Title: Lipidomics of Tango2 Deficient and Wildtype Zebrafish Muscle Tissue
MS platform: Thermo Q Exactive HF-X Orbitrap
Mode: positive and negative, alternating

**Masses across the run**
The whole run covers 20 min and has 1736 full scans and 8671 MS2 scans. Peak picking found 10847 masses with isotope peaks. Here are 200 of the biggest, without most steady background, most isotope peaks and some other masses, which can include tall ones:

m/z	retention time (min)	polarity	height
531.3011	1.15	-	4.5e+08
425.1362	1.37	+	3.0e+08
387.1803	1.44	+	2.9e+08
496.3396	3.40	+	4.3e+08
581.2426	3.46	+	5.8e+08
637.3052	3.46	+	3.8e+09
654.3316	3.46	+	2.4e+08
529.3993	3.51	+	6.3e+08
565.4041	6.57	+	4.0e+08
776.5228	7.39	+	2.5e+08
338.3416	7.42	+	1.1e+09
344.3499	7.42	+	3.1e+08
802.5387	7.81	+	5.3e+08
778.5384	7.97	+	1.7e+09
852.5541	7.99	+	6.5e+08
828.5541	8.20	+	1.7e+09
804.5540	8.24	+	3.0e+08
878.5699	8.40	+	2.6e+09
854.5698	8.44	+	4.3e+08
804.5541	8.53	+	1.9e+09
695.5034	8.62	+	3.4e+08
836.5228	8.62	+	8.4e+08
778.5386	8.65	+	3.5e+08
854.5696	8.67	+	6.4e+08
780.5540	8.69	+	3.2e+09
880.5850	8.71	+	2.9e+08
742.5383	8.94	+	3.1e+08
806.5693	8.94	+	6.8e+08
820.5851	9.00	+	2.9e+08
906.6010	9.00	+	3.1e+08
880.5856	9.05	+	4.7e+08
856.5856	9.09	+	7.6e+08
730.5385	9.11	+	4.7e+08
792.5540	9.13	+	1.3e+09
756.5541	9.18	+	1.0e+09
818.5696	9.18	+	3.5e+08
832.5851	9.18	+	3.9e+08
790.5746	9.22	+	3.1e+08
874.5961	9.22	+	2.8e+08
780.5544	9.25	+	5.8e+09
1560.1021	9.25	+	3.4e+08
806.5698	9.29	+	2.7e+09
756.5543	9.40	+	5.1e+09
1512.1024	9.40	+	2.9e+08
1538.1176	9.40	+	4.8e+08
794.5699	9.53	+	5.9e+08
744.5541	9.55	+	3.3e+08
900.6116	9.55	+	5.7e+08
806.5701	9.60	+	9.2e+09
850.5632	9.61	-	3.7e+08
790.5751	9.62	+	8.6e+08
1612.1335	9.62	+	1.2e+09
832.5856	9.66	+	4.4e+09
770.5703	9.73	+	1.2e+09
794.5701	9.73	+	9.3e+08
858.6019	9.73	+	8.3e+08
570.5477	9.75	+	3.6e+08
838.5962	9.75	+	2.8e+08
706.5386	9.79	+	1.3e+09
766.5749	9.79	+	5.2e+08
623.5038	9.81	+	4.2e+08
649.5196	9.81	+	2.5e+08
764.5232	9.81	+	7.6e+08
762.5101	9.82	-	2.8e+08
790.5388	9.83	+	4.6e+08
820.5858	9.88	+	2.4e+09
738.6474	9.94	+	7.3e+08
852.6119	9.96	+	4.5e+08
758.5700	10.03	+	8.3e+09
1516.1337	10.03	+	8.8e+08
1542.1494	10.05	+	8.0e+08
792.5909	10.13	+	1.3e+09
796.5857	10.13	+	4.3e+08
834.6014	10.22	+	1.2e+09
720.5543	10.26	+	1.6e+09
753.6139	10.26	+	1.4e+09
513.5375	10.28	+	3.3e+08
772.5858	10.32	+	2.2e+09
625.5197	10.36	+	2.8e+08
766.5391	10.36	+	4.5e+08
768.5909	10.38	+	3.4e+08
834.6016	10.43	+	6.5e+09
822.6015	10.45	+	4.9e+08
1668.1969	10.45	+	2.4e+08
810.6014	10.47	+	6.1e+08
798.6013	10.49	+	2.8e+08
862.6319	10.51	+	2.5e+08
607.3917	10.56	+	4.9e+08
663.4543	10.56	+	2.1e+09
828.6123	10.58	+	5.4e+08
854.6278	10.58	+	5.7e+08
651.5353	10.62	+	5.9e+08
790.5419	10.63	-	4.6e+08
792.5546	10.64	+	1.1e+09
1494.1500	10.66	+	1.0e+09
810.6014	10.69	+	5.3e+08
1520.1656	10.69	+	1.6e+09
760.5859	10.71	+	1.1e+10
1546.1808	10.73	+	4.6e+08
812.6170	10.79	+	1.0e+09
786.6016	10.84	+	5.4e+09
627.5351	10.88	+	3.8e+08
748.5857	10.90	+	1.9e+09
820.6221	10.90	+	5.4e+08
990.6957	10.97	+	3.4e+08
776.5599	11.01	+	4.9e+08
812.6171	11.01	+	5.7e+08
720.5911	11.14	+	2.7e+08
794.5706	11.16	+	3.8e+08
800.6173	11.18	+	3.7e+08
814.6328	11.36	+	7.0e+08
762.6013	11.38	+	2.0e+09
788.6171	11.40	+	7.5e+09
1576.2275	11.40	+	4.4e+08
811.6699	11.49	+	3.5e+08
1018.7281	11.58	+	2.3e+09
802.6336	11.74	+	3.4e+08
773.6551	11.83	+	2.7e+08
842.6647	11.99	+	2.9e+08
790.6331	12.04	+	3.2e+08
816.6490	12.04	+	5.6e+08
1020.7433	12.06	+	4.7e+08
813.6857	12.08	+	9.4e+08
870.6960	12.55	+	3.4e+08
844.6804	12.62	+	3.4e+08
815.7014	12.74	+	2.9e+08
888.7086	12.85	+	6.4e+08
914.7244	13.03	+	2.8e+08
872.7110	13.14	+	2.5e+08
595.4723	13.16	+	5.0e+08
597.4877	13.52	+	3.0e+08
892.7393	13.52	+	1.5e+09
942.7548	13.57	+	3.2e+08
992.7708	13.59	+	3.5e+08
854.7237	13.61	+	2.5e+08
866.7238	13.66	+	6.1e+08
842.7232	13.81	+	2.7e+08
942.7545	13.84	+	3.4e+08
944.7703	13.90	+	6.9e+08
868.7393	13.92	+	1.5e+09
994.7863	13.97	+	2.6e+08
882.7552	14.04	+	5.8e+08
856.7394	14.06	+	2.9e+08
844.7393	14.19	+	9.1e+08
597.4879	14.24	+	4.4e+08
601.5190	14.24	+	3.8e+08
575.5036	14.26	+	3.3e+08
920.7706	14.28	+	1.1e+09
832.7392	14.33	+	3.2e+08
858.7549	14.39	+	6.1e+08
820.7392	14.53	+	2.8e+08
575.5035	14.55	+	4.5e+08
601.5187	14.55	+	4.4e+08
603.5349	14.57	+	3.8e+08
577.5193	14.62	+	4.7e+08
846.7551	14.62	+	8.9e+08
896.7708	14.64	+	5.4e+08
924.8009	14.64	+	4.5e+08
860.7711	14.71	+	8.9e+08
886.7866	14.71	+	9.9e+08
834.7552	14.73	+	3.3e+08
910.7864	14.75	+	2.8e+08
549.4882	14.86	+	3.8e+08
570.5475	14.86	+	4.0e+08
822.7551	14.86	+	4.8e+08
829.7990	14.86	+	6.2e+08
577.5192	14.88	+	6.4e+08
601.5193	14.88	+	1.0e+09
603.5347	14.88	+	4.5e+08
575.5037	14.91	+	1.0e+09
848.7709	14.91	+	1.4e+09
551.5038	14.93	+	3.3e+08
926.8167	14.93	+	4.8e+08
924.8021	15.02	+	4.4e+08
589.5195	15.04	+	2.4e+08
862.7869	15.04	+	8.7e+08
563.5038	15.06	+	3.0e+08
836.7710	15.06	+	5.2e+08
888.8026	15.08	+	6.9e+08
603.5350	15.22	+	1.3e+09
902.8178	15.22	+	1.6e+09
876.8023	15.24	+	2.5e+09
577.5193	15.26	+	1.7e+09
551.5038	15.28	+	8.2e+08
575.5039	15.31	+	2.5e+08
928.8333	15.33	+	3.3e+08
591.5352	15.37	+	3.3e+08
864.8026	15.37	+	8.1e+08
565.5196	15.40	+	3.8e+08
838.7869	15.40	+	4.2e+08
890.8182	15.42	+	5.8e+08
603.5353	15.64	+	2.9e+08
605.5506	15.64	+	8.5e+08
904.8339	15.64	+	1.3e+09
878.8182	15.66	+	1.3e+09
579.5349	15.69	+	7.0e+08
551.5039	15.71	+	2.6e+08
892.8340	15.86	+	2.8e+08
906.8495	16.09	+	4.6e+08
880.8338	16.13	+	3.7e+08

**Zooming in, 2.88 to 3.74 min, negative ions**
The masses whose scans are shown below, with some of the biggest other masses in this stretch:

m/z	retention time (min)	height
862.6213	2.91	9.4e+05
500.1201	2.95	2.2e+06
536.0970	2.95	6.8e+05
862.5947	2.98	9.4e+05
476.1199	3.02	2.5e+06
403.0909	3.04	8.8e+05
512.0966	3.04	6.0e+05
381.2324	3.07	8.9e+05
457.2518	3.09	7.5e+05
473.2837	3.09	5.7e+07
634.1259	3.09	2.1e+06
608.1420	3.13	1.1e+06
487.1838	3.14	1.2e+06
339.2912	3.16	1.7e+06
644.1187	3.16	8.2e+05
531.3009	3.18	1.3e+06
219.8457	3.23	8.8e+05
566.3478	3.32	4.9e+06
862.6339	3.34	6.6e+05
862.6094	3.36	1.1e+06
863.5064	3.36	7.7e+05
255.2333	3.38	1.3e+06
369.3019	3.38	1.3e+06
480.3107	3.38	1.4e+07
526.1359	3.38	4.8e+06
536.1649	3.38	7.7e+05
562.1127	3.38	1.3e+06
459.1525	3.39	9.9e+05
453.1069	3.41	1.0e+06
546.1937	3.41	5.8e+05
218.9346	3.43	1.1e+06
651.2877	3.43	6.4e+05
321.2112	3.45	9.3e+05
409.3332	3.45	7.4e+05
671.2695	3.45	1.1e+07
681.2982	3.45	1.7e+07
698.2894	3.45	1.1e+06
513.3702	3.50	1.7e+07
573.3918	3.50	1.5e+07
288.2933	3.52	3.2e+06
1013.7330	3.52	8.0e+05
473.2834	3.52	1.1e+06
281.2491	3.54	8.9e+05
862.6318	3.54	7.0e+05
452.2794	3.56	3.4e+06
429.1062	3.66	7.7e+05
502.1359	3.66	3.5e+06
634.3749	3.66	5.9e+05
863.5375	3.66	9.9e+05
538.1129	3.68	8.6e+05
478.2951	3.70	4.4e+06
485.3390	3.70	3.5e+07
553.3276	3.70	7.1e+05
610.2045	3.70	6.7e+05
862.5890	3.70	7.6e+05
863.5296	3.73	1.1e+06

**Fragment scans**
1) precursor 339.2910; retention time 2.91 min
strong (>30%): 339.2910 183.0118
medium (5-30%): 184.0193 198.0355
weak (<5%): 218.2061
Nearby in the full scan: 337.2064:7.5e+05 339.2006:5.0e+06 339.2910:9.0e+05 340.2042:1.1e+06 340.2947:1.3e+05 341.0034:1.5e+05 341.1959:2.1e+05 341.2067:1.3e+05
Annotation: Best ion formula, uncertain: C21H39O3-. This scan alone may not settle the call. The spectrum may be mixed.

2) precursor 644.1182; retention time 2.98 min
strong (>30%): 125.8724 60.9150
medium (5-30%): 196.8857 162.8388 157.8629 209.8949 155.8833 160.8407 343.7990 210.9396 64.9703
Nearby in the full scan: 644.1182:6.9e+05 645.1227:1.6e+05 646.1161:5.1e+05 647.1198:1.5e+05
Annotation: Reads as inorganic or metal-containing ion.

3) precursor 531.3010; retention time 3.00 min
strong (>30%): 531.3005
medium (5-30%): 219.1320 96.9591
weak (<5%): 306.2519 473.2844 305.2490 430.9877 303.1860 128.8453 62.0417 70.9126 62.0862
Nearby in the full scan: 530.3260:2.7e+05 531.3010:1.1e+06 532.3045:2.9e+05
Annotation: Best ion formula, uncertain: C27H47O8S-. This scan alone may not settle the call.

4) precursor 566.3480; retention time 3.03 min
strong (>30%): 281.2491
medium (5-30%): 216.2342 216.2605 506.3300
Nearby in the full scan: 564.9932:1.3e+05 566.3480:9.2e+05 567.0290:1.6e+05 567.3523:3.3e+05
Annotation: LPC 18:1, C26H52NO7P, [M+HCOO]-; lysophosphatidylcholine by its class-specific fragments.

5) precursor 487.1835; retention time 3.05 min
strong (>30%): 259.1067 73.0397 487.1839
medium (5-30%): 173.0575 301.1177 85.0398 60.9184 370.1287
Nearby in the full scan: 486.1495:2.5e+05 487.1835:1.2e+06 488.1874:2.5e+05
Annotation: Low-mass fragments fit 173.0575 C6H9N2O4-. Ranked ion formulas (unconfirmed): C22H25F2N8OS-, score 0.12. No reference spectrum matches.

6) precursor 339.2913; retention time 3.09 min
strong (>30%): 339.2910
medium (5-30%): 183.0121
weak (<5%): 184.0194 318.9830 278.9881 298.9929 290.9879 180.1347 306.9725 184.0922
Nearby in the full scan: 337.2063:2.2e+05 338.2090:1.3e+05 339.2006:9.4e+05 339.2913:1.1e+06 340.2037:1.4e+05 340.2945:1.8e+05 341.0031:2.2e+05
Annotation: Best ion formula, uncertain: C21H39O3-. This scan alone may not settle the call.

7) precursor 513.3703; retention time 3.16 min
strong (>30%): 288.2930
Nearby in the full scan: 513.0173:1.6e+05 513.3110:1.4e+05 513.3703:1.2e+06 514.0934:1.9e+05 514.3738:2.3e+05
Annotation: Ranked ion formulas (unconfirmed): C23H53N4O6S-, score 0.36. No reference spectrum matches.

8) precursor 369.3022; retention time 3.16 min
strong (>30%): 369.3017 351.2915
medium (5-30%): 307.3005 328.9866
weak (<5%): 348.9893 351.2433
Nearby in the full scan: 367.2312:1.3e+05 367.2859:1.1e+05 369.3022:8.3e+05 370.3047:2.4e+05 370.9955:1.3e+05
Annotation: Losses from the precursor: H2O to 351.2915. Tentatively Docosanedioate, O=C(O)CCCCCCCCCCCCCCCCCCCCC(=O)O or a related isomer (C22H42O4, [M-H]-). Class: Fatty Acyls.

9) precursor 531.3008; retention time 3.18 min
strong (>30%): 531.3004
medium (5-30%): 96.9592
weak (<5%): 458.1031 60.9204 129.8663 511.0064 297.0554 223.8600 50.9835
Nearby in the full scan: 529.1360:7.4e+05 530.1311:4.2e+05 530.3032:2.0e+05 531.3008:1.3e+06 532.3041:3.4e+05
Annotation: Best ion formula, uncertain: C27H47O8S-. This scan alone may not settle the call.

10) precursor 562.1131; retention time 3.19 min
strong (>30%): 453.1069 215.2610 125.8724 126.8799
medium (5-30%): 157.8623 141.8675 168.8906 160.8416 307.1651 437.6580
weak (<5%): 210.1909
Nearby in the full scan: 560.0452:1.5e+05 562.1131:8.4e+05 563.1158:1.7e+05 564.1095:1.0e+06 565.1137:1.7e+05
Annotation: Reads as inorganic or metal-containing ion.

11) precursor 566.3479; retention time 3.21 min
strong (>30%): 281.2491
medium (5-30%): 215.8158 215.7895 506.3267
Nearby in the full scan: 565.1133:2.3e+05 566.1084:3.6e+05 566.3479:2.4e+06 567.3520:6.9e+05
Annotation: Level 3: LPC 18:1 | C26H52NO7P | [M+HCOO]-. The chain is known only by its carbons and double bonds.

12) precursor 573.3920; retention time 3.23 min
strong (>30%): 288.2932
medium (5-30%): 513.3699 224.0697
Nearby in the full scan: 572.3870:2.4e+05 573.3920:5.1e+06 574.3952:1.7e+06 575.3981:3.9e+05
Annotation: Ranked ion formulas (unconfirmed): C33H53N2O6-, score 0.71. Top candidate: [M-H]- of C33H54N2O6. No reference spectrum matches.

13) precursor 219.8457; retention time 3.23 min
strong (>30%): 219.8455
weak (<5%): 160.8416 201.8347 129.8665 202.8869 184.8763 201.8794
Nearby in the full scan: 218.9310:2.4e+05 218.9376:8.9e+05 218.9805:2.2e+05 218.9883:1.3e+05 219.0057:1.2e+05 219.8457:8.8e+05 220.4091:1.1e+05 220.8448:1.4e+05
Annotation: Reads as inorganic or metal-containing ion.

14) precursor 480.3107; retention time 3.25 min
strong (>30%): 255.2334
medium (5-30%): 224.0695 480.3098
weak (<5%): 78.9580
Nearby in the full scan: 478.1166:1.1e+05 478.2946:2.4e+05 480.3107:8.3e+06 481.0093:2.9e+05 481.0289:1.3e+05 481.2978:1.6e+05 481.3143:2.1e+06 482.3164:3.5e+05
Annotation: Likely formula C23H48NO7P ([M-H]-, ion C23H47NO7P-). Class: Glycerophospholipids.

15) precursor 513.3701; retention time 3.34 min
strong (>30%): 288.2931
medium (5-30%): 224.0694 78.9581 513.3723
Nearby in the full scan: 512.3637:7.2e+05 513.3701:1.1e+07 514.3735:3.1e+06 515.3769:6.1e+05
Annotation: Ranked ion formulas (unconfirmed): C23H53N4O6S-, score 0.21; C24H54N2O7P-, score 0.10. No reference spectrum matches.

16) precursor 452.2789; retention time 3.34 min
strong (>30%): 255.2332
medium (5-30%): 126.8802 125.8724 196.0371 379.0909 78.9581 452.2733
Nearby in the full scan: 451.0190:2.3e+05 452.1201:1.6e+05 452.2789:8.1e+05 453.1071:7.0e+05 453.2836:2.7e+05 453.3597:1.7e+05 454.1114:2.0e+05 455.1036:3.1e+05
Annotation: Level 3: LPE 16:0 | C21H44NO7P | [M-H]-. The spectrum gives chain length, not branching or attachment site.

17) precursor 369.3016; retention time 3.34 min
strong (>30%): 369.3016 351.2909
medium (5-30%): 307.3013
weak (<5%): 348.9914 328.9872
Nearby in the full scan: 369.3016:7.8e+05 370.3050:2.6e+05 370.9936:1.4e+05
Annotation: Losses from the precursor: H2O to 351.2909. Ranked ion formulas (unconfirmed): C22H41O4-, score 0.93. Top candidate: [M-H]- of C22H42O4. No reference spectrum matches.

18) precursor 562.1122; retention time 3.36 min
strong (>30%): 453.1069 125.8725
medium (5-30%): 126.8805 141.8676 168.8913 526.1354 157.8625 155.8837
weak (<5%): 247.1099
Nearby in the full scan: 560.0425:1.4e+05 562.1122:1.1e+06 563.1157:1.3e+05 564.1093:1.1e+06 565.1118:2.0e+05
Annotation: Reads as inorganic or metal-containing ion.

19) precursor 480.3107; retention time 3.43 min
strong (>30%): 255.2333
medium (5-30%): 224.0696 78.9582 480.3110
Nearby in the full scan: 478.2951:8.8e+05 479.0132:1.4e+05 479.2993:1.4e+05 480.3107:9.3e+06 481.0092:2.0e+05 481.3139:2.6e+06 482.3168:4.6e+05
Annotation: Likely formula C23H48NO7P ([M-H]-, ion C23H47NO7P-). Class: Glycerophospholipids.

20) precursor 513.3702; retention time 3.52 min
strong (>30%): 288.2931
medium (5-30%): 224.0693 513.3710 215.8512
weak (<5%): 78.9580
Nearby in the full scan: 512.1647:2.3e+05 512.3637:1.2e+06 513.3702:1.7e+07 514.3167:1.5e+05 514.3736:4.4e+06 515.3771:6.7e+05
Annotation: Ranked ion formulas (unconfirmed): C23H53N4O6S-, score 0.36. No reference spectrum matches.

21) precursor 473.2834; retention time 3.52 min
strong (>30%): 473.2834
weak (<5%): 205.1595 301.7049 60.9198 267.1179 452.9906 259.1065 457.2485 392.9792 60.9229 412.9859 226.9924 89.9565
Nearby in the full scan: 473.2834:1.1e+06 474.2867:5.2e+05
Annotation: Best ion formula, uncertain: C28H42O4P-. This scan alone may not settle the call.

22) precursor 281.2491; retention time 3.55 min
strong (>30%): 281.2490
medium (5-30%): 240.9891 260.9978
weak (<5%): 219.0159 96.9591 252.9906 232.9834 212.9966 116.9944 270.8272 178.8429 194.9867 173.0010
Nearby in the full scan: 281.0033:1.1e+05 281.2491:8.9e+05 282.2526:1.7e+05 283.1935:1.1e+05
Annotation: Best ion formula, uncertain: C18H33O2-.

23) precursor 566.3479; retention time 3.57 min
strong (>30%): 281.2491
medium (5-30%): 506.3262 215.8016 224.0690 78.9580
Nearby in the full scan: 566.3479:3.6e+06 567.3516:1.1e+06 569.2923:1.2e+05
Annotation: [M+HCOO]- of LPC 18:1, C26H52NO7P (rule-based lipid annotation). Double-bond position and branching are not determined.

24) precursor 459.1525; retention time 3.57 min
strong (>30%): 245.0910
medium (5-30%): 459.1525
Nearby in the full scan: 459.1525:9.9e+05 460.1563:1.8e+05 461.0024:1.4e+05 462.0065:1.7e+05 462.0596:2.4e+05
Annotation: Ranked ion formulas (unconfirmed): C21H23N4O8-, score 0.24. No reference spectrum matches.

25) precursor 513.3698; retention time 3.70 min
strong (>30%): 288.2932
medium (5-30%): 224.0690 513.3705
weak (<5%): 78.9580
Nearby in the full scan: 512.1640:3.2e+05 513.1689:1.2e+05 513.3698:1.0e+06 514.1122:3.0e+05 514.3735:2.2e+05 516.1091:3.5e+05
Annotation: Ranked ion formulas (unconfirmed): C23H53N4O6S-, score 0.48. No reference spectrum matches.

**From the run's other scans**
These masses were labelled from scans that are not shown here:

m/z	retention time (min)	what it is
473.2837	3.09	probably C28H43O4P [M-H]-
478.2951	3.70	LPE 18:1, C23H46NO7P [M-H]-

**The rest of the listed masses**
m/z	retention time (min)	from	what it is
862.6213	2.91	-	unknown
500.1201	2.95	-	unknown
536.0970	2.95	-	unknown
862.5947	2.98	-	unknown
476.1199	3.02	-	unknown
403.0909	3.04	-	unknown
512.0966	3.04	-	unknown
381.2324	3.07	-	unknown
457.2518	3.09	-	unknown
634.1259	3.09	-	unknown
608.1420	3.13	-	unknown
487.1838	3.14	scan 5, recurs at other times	unknown (perhaps background, or a peak's tail)
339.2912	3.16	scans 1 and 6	tentatively C21H39O3- (the spectrum may be mixed)
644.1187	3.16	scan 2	probably an inorganic or metal-containing ion
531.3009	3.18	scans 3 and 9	tentatively C27H47O8S-
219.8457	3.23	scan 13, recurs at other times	probably an inorganic or metal-containing ion (perhaps background, or a peak's tail)
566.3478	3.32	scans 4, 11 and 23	LPC 18:1, C26H52NO7P [M+HCOO]-
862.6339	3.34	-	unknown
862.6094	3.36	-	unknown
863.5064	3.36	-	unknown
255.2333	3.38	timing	probably an in-source fragment of the molecule that gives 480.3107 (C23H48NO7P)
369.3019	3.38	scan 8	tentatively Docosanedioate or an isomer, C22H42O4 [M-H]-
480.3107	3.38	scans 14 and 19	probably C23H48NO7P [M-H]-
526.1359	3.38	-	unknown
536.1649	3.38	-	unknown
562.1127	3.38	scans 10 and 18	probably an inorganic or metal-containing ion
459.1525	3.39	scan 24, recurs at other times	unknown (perhaps background, or a peak's tail)
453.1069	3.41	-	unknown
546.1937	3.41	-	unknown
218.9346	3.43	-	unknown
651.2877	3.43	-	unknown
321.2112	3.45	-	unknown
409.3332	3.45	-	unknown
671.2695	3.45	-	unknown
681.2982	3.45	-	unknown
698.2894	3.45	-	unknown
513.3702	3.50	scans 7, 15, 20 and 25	unknown
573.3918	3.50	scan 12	unknown
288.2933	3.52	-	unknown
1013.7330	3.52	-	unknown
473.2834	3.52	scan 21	tentatively C28H42O4P-
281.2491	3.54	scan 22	tentatively C18H33O2-
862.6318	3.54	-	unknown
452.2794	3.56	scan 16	LPE 16:0, C21H44NO7P [M-H]-
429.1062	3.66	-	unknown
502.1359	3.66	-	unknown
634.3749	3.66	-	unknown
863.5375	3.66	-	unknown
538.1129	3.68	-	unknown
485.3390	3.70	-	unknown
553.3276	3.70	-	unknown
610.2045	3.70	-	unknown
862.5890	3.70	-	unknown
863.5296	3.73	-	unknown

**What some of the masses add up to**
- At 3.38 min, 2 masses probably come from one molecule, C23H48NO7P: 480.3107 [M-H]- and 255.2333 fragment.